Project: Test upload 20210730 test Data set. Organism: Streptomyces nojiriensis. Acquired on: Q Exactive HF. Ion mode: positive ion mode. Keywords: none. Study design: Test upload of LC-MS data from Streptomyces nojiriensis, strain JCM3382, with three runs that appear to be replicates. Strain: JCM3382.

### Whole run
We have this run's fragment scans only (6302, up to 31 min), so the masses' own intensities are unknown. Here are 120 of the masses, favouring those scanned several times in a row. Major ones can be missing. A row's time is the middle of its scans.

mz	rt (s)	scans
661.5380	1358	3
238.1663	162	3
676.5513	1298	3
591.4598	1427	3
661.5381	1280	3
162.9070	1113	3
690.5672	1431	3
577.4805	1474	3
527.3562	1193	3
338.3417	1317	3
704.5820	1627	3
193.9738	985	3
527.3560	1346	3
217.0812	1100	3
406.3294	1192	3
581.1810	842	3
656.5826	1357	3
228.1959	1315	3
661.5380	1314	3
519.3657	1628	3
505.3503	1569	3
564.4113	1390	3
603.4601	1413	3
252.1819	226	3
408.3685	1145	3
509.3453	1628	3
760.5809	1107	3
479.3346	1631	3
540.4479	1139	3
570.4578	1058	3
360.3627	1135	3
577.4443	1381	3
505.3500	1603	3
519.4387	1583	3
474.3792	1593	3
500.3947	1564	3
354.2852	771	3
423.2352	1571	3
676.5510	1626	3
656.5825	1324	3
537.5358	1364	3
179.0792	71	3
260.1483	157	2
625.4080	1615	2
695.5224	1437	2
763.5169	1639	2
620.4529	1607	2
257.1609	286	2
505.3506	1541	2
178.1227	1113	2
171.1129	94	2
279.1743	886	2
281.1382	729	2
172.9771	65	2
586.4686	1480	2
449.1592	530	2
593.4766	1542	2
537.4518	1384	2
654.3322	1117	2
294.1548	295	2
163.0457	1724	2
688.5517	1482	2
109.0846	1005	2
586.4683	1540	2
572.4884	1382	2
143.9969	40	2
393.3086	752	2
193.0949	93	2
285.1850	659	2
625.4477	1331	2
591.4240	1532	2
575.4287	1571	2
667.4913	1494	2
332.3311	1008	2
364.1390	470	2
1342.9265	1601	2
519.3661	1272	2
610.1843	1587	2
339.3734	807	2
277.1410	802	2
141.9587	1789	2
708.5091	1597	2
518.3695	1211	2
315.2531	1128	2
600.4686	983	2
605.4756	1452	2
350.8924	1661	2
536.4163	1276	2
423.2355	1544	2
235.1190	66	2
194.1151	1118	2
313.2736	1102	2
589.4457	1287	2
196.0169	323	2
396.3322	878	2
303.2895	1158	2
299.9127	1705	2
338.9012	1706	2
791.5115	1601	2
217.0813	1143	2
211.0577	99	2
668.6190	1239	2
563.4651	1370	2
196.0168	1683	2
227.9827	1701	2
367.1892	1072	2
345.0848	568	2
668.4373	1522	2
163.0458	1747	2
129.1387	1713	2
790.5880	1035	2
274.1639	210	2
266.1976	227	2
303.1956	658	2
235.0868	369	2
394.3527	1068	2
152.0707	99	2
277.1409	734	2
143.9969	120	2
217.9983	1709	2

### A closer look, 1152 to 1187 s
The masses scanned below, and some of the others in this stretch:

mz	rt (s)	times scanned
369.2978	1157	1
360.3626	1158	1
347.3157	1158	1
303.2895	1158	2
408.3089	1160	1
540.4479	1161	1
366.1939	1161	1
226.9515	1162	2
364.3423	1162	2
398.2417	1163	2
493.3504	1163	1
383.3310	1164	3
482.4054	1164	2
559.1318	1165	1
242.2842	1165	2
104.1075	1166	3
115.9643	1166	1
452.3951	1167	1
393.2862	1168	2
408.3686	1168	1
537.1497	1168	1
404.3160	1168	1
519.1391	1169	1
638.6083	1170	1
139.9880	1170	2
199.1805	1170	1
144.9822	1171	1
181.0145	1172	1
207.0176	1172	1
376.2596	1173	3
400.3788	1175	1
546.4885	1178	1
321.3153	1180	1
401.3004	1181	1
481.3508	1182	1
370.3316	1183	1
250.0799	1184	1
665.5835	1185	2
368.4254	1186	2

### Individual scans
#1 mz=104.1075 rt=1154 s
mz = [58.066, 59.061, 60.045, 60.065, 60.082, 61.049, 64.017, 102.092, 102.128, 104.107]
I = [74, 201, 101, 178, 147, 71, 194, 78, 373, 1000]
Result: Ion formula probably C5H14NO+. The call may need more than this one scan.

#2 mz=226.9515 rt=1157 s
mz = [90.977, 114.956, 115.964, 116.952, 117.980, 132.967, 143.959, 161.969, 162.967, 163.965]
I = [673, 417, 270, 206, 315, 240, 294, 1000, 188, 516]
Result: Likely salt cluster ion. Confidence 0.80.

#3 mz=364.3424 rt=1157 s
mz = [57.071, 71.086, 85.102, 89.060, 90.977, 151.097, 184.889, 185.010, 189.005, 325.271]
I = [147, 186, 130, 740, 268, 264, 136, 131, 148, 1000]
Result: Ion formula probably C20H46NO4+.

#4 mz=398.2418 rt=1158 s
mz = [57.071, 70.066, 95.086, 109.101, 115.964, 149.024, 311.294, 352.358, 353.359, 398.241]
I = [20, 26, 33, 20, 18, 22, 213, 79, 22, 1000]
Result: Ion formula probably C21H33N3NaO3+. Another ion of the same compound would help confirm this.

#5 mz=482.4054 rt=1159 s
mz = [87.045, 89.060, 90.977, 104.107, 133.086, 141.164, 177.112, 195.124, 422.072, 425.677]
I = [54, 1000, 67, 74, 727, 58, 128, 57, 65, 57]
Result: Likely formula C25H52O7 ([M+NH4]+, ion C25H56NO7+). Confidence 0.85.
Structure candidates for C25H52O7 [M+NH4]+, most likely first:
- CCCCCCCCCCCCCOCCOCCOCCOCCOCCOCCO (0.14)
- CCCCCCCCCCCC(C)OCCOCCOCCOCCOCCOCCO (in silico) (0.08)
- none of these (0.78)
Peaks:
- 195.124 C8H19O5+
- 141.164 C10H21+
- 87.045 C4H7O2+

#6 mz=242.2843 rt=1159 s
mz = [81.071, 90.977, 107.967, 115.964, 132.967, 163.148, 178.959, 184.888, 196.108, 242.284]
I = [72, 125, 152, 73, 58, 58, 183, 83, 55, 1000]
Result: Ion formula probably C16H36N+.

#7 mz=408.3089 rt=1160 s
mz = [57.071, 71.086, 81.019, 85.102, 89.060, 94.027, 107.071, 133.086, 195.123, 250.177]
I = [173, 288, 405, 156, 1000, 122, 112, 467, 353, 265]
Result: Ion formula probably C22H43NNaO4+. Confidence 0.67.
Peaks:
- 107.071 C4H11O3+
- 94.027 C3H5NNaO+
- 85.102 C6H13+
- 71.086 C5H11+
- 57.071 C4H9+

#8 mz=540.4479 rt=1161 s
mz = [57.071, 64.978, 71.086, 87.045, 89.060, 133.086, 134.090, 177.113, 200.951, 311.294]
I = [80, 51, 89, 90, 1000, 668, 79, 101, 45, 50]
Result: Likely formula C28H58O8 ([M+NH4]+, ion C28H62NO8+). Confidence 0.89.
Structure candidates for C28H58O8 [M+NH4]+, most likely first:
- CCCCCCCCCCCCCCOCCOCCOCCOCCOCCOCCOCCO (0.21)
- CCCCCCCCCCCCC(C)OCCOCCOCCOCCOCCOCCOCCO (in silico) (0.08)
- none of these (0.71)
Peaks:
- 87.045 C4H7O2+
- 71.086 C5H11+
- 57.071 C4H9+

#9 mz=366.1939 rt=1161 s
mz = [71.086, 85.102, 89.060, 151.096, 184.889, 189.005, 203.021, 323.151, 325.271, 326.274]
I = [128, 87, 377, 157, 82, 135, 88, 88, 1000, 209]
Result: Fragments with one fitting formula: 89.060 C4H9O2+, 85.102 C6H13+.

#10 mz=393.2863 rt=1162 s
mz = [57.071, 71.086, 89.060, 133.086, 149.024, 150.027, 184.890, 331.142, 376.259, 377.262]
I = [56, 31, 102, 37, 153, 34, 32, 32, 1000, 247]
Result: Ion formula probably C21H37N4O3+. Confidence 0.64.
Structure candidates for C21H33N3O3 [M+NH4]+, most likely first:
- CC(C)(C)C(=O)Nc1cc(NC(=O)C(C)(C)C)cc(NC(=O)C(C)(C)C)c1 (0.25)
- none of these (0.75)
Peaks:
- 376.259 C21H34N3O3+
- 149.024 C8H5O3+
- 57.071 C4H9+

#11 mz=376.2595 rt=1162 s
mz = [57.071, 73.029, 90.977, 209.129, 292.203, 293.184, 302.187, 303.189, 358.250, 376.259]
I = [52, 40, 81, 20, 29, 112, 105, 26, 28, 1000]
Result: Ion formula probably C21H34N3O3+. Confidence 0.88.
Peaks:
- 376.259 precursor
- 358.250 C21H32N3O2+
- 302.187 C17H24N3O2+
- 292.203 C16H26N3O2+
- 209.129 C11H17N2O2+
- 73.029 C3H5O2+
- 57.071 C4H9+

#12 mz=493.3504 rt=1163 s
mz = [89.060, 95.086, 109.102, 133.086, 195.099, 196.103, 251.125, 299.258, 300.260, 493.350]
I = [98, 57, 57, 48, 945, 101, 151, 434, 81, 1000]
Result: Ion formula probably C27H50NaO6+.
Peaks:
- 493.350 precursor
- 251.125 C12H20NaO4+
- 195.099 C9H16NaO3+
- 109.102 C8H13+
- 95.086 C7H11+

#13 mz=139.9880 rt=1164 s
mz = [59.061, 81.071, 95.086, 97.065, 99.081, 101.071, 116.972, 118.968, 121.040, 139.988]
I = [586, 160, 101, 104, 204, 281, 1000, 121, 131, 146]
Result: Unassigned.

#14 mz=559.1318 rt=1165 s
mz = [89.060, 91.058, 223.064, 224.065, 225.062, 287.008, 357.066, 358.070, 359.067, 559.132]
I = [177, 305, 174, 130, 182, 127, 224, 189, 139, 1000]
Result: Fragments with one fitting formula: 89.060 C4H9O2+.

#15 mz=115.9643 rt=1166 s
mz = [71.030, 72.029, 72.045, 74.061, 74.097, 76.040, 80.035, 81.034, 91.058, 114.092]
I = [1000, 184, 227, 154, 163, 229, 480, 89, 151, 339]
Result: Not annotated.

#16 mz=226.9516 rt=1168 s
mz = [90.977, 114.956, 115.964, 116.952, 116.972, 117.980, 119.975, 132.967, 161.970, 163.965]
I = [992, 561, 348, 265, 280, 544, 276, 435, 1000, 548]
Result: Likely salt cluster ion. Confidence 0.80.

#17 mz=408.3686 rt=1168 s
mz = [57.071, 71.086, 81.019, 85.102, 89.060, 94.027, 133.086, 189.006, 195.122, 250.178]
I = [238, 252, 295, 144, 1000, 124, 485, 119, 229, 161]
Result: Likely formula C22H46O5 ([M+NH4]+, ion C22H50NO5+). Confidence 0.74.
Structure candidates for C22H46O5 [M+NH4]+, most likely first:
- 2-[2-[2-(2-tetradecoxyethoxy)ethoxy]ethoxy]ethanol, CCCCCCCCCCCCCCOCCOCCOCCOCCO (0.41)
- none of these (0.59)
Peaks:
- 195.122 C8H19O5+
- 85.102 C6H13+
- 71.086 C5H11+
- 57.071 C4H9+

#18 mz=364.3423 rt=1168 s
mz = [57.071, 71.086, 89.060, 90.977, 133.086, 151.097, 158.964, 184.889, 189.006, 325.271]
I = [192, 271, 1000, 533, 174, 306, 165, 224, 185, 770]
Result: Likely formula C20H42O4 ([M+NH4]+, ion C20H46NO4+). Confidence 0.73.
Structure candidates for C20H42O4 [M+NH4]+, most likely first:
- 2-[2-(2-tetradecoxyethoxy)ethoxy]ethanol, CCCCCCCCCCCCCCOCCOCCOCCO (0.48)
- 1-[2-[2-(2-butoxyethoxy)ethoxy]ethoxy]decane, CCCCCCCCCCOCCOCCOCCOCCCC (0.04)
- none of these (0.48)
Peaks:
- 151.097 C6H15O4+
- 71.086 C5H11+
- 57.071 C4H9+

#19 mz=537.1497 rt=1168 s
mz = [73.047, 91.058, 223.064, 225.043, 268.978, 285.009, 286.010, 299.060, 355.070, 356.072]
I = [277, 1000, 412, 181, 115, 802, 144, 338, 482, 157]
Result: Likely siloxane background ion. Confidence 0.95.

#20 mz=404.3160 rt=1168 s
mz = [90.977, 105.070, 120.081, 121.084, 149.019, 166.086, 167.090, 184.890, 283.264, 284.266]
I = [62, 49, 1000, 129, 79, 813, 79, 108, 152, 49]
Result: [M+H]+ of C25H41NO3; probably Phe-C16:0, CCCCCCCCCCCCCCCC(=O)NC(Cc1ccccc1)C(=O)O or a near isomer. Confidence 0.87.
Peaks:
- 283.264 C18H35O2+
- 166.086 C9H12NO2+
- 120.081 C8H10N+
- 105.070 C8H9+

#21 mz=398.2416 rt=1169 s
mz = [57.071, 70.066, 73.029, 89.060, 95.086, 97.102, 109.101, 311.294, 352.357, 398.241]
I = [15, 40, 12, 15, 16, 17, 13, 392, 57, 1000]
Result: Ion formula probably C21H33N3NaO3+. Another ion of the same compound would help confirm this.

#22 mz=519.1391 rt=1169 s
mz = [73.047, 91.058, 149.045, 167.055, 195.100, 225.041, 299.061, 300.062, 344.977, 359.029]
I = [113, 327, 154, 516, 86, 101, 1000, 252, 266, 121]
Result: Likely siloxane background ion. Confidence 0.95.

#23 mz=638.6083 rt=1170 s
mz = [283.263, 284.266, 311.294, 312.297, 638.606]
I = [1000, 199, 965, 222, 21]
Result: Ion formula probably C40H80NO4+.

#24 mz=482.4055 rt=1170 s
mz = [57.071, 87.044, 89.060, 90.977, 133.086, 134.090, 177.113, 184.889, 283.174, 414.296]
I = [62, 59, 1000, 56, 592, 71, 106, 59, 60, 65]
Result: Likely formula C25H52O7 ([M+NH4]+, ion C25H56NO7+). Confidence 0.85.
Structure candidates for C25H52O7 [M+NH4]+, most likely first:
- CCCCCCCCCCCCCOCCOCCOCCOCCOCCOCCO (0.14)
- CCCCCCCCCCCC(C)OCCOCCOCCOCCOCCOCCO (in silico) (0.08)
- none of these (0.78)
Peaks:
- 87.044 C4H7O2+
- 57.071 C4H9+

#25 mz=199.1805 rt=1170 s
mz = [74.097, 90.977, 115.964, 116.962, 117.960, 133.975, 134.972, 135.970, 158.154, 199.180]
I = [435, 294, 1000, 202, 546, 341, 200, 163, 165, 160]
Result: Likely formula C11H22N2O ([M+H]+, ion C11H23N2O+). Much of the strong signal is not assigned to this ion.

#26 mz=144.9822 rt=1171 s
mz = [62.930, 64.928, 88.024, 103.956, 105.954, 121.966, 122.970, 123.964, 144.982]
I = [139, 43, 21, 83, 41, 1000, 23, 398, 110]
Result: Likely inorganic or metal-containing ion. Confidence 0.80.

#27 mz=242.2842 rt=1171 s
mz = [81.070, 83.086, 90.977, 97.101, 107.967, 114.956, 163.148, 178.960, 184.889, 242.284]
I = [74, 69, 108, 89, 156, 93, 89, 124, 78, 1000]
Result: Ion formula probably C16H36N+. The call may need more than this one scan.

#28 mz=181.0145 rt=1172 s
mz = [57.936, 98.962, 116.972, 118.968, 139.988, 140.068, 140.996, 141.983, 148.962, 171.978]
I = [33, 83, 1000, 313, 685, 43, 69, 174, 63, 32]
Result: Likely inorganic or metal-containing ion. Confidence 0.80.

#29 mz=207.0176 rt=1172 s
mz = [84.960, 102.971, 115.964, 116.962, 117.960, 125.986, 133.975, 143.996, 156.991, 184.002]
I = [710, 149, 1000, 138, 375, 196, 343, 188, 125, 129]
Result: Likely inorganic or metal-containing ion. Confidence 0.80.

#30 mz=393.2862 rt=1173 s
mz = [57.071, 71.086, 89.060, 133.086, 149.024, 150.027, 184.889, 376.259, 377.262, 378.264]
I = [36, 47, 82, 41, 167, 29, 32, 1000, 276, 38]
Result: Ion formula probably C21H37N4O3+.

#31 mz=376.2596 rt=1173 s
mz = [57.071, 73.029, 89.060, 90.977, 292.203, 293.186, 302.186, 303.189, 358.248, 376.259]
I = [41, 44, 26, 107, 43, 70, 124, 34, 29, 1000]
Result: Tentatively CC(C)(C)C(=O)Nc1cc(NC(=O)C(C)(C)C)cc(NC(=O)C(C)(C)C)c1 or a related isomer (C21H33N3O3, [M+H]+).

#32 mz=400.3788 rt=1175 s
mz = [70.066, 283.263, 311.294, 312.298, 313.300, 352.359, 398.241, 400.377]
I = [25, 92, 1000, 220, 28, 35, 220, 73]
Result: Ion formula probably C24H50NO3+.

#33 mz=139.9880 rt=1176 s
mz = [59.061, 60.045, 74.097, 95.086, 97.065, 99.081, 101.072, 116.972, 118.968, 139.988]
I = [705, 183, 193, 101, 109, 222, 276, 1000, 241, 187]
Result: No confident match or formula.

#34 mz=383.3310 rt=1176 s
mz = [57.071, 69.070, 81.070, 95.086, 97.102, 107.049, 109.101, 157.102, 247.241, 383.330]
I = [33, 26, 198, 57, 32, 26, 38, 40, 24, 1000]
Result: Tentatively 3,5-cholestadien-7-one, CC(C)CCCC(C)C1CCC2C3C(=O)C=C4C=CCCC4(C)C3CCC12C or a related isomer (C27H42O, [M+H]+). Confidence 0.51.
Structure candidates for C27H42O [M+H]+, most likely first:
- 3,5-cholestadien-7-one, CC(C)CCCC(C)C1CCC2C3C(=O)C=C4C=CCCC4(C)C3CCC12C (0.23)
- CC(C)CCCC(C)C1CCC2C3=CC=C4CC(=O)CCC4(C)C3CCC21C (0.20)
- CC(C)CCCC(C)C1CCC2C3=CC(=O)C4CC=CCC4(C)C3CCC21C (0.06)
- none of these (0.51)
Peaks:
- 383.330 precursor
- 157.102 C12H13+
- 109.101 C8H13+
- 107.049 C7H7O+
- 97.102 C7H13+
- 95.086 C7H11+
- 81.070 C6H9+
- 69.070 C5H9+
- 57.071 C4H9+

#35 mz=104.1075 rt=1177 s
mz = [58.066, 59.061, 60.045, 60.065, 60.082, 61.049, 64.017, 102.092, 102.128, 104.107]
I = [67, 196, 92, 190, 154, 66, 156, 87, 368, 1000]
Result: Ion formula probably C5H14NO+. The call may need more than this one scan.

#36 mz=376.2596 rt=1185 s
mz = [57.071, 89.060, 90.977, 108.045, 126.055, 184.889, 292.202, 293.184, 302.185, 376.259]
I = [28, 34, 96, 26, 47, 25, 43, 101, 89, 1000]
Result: Ion formula probably C21H34N3O3+.

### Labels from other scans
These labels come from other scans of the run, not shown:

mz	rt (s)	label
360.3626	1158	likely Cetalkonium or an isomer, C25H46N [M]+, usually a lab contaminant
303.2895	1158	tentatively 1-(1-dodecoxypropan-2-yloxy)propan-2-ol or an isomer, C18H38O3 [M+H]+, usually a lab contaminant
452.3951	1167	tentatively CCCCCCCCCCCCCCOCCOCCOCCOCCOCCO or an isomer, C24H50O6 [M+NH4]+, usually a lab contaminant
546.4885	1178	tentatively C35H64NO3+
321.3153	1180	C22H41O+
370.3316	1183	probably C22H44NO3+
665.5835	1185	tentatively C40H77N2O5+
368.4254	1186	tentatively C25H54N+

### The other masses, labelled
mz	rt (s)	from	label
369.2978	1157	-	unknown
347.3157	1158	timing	probably [M+H]+ of the molecule that gives 364.3423 (C20H42O4)
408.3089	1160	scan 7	tentatively C22H43NNaO4+
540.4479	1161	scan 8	probably C28H58O8 [M+NH4]+
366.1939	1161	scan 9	unknown
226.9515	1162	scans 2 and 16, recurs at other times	probably a salt cluster ion (perhaps background, or a peak's tail)
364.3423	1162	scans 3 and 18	probably C20H42O4 [M+NH4]+
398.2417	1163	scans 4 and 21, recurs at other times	tentatively C21H33N3NaO3+ (perhaps background, or a peak's tail)
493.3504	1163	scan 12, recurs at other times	tentatively C27H50NaO6+ (perhaps background, or a peak's tail)
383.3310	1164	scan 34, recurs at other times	tentatively 3,5-cholestadien-7-one or an isomer, C27H42O [M+H]+ (perhaps background, or a peak's tail)
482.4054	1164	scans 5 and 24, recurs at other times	probably C25H52O7 [M+NH4]+ (perhaps background, or a peak's tail)
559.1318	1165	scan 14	unknown
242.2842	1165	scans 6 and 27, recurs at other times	tentatively C16H36N+ (perhaps background, or a peak's tail)
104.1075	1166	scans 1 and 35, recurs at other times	tentatively C5H14NO+ (perhaps background, or a peak's tail)
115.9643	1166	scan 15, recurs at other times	unknown (perhaps background, or a peak's tail)
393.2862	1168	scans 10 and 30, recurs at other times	tentatively C21H37N4O3+ (perhaps background, or a peak's tail)
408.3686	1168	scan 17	probably C22H46O5 [M+NH4]+
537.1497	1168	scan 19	probably a siloxane background ion
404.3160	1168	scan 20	likely Phe-C16:0 or an isomer, C25H41NO3 [M+H]+
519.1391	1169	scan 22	probably a siloxane background ion
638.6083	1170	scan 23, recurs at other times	tentatively C40H80NO4+ (perhaps background, or a peak's tail)
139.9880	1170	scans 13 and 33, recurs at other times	unknown (perhaps background, or a peak's tail)
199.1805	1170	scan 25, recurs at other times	probably C11H22N2O [M+H]+ (the spectrum may be mixed) (perhaps background, or a peak's tail)
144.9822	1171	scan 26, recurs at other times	probably an inorganic or metal-containing ion (perhaps background, or a peak's tail)
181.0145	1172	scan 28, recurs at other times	probably an inorganic or metal-containing ion (perhaps background, or a peak's tail)
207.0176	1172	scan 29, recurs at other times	probably an inorganic or metal-containing ion (perhaps background, or a peak's tail)
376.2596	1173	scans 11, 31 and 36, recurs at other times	tentatively CC(C)(C)C(=O)Nc1cc(NC(=O)C(C)(C)C)cc(NC(=O)C(C)(C)C)c1 or an isomer, C21H33N3O3 [M+H]+, usually a lab contaminant (perhaps background, or a peak's tail)
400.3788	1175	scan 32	tentatively C24H50NO3+
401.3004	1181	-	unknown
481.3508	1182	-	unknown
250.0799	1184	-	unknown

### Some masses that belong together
- At 1162 s, 2 masses probably come from one molecule, C20H42O4: 364.3423 [M+NH4]+ and 347.3157 [M+H]+.